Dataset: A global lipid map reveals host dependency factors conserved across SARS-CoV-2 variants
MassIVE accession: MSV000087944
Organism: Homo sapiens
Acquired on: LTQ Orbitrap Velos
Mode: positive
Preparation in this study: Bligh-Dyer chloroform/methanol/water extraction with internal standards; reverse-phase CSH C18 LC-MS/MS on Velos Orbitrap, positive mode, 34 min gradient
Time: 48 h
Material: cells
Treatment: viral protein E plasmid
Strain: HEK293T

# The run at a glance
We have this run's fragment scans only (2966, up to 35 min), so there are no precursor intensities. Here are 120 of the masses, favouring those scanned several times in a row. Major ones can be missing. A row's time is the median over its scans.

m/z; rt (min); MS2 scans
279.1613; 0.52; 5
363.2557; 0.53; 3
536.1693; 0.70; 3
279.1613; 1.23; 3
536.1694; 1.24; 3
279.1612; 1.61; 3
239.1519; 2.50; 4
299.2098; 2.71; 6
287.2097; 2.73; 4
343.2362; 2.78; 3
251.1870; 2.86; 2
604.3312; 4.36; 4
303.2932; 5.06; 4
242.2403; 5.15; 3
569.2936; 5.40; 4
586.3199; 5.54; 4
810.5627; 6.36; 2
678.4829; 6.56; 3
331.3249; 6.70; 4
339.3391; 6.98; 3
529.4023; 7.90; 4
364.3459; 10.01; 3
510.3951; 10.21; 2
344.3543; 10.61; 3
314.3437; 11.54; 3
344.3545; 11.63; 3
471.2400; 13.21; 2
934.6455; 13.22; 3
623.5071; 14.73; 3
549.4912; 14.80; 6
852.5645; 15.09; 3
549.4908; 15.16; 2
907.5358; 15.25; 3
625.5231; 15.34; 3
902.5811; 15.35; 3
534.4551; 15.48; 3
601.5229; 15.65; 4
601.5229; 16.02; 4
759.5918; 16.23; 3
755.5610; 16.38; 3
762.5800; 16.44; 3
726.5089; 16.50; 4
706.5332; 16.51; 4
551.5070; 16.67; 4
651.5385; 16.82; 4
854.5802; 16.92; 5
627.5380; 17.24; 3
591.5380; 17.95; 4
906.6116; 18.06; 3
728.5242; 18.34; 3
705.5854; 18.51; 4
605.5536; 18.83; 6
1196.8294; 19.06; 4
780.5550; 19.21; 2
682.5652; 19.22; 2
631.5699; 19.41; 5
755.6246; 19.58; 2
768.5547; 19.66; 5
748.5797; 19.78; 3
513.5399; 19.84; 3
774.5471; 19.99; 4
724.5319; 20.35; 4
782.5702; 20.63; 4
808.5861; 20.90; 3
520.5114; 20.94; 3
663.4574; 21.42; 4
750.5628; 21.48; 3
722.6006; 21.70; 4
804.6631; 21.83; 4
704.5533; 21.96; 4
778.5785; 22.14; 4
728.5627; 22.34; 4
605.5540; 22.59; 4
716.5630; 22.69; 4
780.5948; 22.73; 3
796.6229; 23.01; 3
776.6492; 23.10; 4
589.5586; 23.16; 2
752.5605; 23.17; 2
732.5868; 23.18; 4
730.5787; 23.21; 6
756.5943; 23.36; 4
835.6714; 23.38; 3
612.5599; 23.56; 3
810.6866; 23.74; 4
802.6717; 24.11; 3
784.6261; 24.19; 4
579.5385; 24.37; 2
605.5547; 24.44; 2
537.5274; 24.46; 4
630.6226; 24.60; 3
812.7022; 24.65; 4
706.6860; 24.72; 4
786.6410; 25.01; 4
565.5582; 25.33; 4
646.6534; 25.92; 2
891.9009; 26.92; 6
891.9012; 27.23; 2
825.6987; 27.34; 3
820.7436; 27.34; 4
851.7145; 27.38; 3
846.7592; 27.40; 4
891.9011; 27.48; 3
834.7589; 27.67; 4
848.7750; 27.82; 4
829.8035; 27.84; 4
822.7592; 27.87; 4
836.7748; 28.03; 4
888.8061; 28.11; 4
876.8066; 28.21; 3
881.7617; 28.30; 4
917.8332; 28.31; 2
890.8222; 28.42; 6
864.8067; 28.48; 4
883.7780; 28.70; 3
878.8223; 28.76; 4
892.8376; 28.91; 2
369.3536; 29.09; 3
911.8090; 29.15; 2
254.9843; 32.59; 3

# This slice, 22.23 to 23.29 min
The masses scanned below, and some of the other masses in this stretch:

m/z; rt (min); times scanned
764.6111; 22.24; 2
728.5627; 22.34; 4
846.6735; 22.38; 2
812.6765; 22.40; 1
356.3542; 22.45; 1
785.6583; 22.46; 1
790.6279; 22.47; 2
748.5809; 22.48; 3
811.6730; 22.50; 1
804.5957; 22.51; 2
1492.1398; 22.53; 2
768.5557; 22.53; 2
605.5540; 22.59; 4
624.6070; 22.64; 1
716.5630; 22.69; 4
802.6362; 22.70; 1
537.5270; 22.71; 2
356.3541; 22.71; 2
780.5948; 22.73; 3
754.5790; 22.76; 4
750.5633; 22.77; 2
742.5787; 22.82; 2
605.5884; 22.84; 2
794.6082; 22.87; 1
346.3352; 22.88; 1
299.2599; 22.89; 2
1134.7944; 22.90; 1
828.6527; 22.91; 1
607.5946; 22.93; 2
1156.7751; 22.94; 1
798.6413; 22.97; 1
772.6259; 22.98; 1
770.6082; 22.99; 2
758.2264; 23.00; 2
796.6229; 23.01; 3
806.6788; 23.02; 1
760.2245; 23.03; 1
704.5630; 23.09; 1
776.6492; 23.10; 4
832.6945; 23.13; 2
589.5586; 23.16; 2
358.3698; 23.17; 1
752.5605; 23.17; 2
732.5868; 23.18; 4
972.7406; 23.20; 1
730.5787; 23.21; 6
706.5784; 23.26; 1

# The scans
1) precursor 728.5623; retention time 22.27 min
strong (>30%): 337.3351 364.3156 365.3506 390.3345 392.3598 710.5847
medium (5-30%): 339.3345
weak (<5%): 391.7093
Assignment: Ion formula probably C41H79NO7P+. (p = 0.75) Class: Glycerophospholipids. This scan alone may not settle the call.

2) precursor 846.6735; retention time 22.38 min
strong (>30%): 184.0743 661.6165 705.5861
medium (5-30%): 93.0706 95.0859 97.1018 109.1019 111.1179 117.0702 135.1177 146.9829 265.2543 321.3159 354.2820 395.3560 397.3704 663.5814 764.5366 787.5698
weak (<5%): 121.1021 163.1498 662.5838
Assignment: Fragments with one fitting formula: 135.1177 C10H15+, 117.0702 C9H9+, 111.1179 C8H15+, 109.1019 C8H13+, 97.1018 C7H13+, 95.0859 C7H11+, 93.0706 C7H9+.

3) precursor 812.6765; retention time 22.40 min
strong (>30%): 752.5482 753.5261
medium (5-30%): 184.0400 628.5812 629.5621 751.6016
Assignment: Ion formula probably C47H92N2O6P+. The selected precursor is its M+1 isotope peak.

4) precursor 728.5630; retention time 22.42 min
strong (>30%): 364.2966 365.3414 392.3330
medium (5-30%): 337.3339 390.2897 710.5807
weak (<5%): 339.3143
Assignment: Composition C41H79NO7P+; not identified further. This scan alone may not settle the call.

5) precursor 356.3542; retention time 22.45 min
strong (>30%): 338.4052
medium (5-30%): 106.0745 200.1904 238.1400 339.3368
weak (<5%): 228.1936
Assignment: Ion formula probably C22H46NO2+. Some main peaks are unassigned, so the spectrum may be mixed.

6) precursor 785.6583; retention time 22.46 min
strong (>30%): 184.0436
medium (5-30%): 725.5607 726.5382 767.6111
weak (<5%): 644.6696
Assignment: Ion formula probably C45H90N2O6P+. This scan alone may not settle the call.

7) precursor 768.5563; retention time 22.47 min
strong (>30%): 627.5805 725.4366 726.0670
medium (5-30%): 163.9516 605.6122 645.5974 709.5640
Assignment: Ion formula probably C41H80NNaO8P+. This scan alone may not settle the call. Some main peaks are unassigned, so the spectrum may be mixed.

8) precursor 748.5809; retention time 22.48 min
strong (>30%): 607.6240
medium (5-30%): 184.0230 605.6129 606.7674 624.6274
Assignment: Ion formula probably C41H81NO8P+. The selected precursor is its M+2 isotope peak.

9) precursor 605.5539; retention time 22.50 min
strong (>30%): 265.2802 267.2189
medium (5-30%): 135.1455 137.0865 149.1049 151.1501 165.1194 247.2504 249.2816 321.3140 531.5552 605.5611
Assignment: Ion formula probably C39H73O4+. This scan alone may not settle the call. Some main peaks are unassigned, so the spectrum may be mixed.

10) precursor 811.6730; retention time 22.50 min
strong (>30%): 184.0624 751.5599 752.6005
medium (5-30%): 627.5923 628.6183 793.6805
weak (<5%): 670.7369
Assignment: Ion formula probably C47H92N2O6P+. This scan alone may not settle the call.

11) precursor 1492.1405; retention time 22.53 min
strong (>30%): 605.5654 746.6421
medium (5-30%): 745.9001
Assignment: Ion formula probably C82H161N2O16P2+. This ion alone may not settle the call. Some main peaks are unassigned, so the spectrum may be mixed.

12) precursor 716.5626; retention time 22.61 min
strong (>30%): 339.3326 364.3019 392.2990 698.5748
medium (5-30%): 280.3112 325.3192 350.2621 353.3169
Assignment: Composition C40H79NO7P+; not identified further. This scan alone may not settle the call. Some main peaks are unassigned, so the spectrum may be mixed.

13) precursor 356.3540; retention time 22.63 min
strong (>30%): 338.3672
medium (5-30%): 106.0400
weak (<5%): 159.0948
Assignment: Composition C22H46NO2+; not identified further. Some main peaks are unassigned, so the spectrum may be mixed.

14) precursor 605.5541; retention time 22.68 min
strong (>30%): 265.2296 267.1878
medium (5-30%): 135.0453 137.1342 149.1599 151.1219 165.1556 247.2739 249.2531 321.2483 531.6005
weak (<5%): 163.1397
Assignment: Composition C39H73O4+; not identified further. This scan alone may not settle the call. Some main peaks are unassigned, so the spectrum may be mixed.

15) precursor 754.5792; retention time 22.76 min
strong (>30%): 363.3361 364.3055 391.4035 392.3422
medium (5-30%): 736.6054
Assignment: Composition C43H81NO7P+; not identified further. This scan alone may not settle the call.

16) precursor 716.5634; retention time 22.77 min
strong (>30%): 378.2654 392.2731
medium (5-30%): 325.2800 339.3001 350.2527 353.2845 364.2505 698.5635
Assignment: Ion formula probably C40H79NO7P+. (p = 0.64).
Peak assignments: 378.2654 C22H36NO4+; 364.2505 C21H34NO4+; 353.2845 C18H42O4P+

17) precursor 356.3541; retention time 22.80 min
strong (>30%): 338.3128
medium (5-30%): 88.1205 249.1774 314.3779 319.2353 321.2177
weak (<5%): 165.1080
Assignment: Composition C22H46NO2+; not identified further. Some main peaks are unassigned, so the spectrum may be mixed.

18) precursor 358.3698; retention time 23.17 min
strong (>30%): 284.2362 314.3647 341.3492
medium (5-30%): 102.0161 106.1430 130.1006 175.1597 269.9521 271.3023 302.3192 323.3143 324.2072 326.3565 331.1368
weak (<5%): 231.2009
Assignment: Composition C22H48NO2+; not identified further.

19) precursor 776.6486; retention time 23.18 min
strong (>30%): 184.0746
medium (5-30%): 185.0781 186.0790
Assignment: Likely the lipid PC O-36:1 (C44H88NO7P, [M+H]+). The selected precursor is its M+2 isotope peak. (p = 0.77)

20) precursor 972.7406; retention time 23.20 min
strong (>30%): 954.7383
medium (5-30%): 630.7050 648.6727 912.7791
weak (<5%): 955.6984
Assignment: Ion formula probably C54H102NO13+.

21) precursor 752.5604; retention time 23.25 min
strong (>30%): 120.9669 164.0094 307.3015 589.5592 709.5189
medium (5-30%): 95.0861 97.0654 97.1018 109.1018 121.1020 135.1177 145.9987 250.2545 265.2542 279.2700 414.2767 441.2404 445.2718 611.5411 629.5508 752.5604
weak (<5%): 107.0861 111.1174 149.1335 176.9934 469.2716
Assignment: Likely formula C41H80NO7P ([M+Na]+, ion C41H80NNaO7P+). This scan alone may not settle the call. (p = 0.79).
Peak assignments: 752.5604 precursor; 709.5189 C39H75NaO7P+ (C2H5N lost); 629.5508 C39H74NaO4+; 611.5411 C39H72NaO3+; 589.5592 C39H73O3+; 469.2716 C23H43NaO6P+; 445.2718 C21H43NaO6P+; 441.2404 C21H39NaO6P+; 414.2767 C20H42NNaO4P+; 307.3015 C21H39O+; 279.2700 C19H35O+; 265.2542 C18H33O+; 250.2545 C17H32N+; 176.9934 C3H7NaO5P+; 164.0094 C2H8NNaO4P+; 149.1335 C11H17+; 145.9987 C2H6NNaO3P+; 135.1177 C10H15+; 121.1020 C9H13+; 111.1174 C8H15+; 109.1018 C8H13+; 107.0861 C8H11+; 97.1018 C7H13+; 97.0654 C6H9O+; 95.0861 C7H11+

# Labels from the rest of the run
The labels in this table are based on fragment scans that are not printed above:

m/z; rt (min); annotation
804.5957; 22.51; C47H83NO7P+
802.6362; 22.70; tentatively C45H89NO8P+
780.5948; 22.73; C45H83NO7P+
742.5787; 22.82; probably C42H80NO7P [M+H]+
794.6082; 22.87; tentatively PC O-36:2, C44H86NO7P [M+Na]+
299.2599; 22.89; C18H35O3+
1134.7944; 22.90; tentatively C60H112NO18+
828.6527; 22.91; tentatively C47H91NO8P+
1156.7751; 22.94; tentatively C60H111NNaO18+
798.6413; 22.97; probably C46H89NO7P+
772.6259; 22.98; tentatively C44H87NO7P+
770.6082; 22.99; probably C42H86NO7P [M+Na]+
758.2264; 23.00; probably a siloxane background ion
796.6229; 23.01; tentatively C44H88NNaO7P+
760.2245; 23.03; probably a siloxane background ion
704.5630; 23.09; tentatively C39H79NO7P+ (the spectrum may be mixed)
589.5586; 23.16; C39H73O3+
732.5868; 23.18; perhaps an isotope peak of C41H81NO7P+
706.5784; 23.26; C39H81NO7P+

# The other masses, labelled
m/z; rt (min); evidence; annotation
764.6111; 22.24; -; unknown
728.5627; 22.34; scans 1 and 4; tentatively C41H79NO7P+
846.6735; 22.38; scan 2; unknown
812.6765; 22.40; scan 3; perhaps an isotope peak of C47H92N2O6P+
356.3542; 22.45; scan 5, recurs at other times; tentatively C22H46NO2+ (the spectrum may be mixed) (perhaps background, or a peak's tail)
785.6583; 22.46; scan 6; tentatively C45H90N2O6P+
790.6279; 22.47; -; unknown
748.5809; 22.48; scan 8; perhaps an isotope peak of C41H81NO8P+
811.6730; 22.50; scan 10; tentatively C47H92N2O6P+
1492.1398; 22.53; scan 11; tentatively C82H161N2O16P2+ (the spectrum may be mixed)
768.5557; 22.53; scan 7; tentatively C41H80NNaO8P+ (the spectrum may be mixed)
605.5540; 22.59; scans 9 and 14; tentatively C39H73O4+ (the spectrum may be mixed)
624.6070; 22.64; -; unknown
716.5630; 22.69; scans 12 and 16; probably C40H79NO7P+ (the spectrum may be mixed)
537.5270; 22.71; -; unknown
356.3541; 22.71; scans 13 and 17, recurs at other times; probably C22H46NO2+ (the spectrum may be mixed) (perhaps background, or a peak's tail)
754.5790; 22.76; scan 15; probably C43H81NO7P+
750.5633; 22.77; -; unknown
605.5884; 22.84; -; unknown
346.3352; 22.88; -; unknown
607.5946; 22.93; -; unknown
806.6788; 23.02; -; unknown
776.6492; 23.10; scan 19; perhaps an isotope peak of C44H89NO7P+
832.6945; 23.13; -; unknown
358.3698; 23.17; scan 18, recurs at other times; probably C22H48NO2+ (perhaps background, or a peak's tail)
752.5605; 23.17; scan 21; probably C41H80NO7P [M+Na]+
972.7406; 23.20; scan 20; tentatively C54H102NO13+
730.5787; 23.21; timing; probably [M+H]+ of the molecule that gives 752.5605 (C41H80NO7P)

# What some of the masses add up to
- At 23.17 min, 2 masses probably come from one molecule, C41H80NO7P: 752.5605 [M+Na]+ and 730.5787 [M+H]+.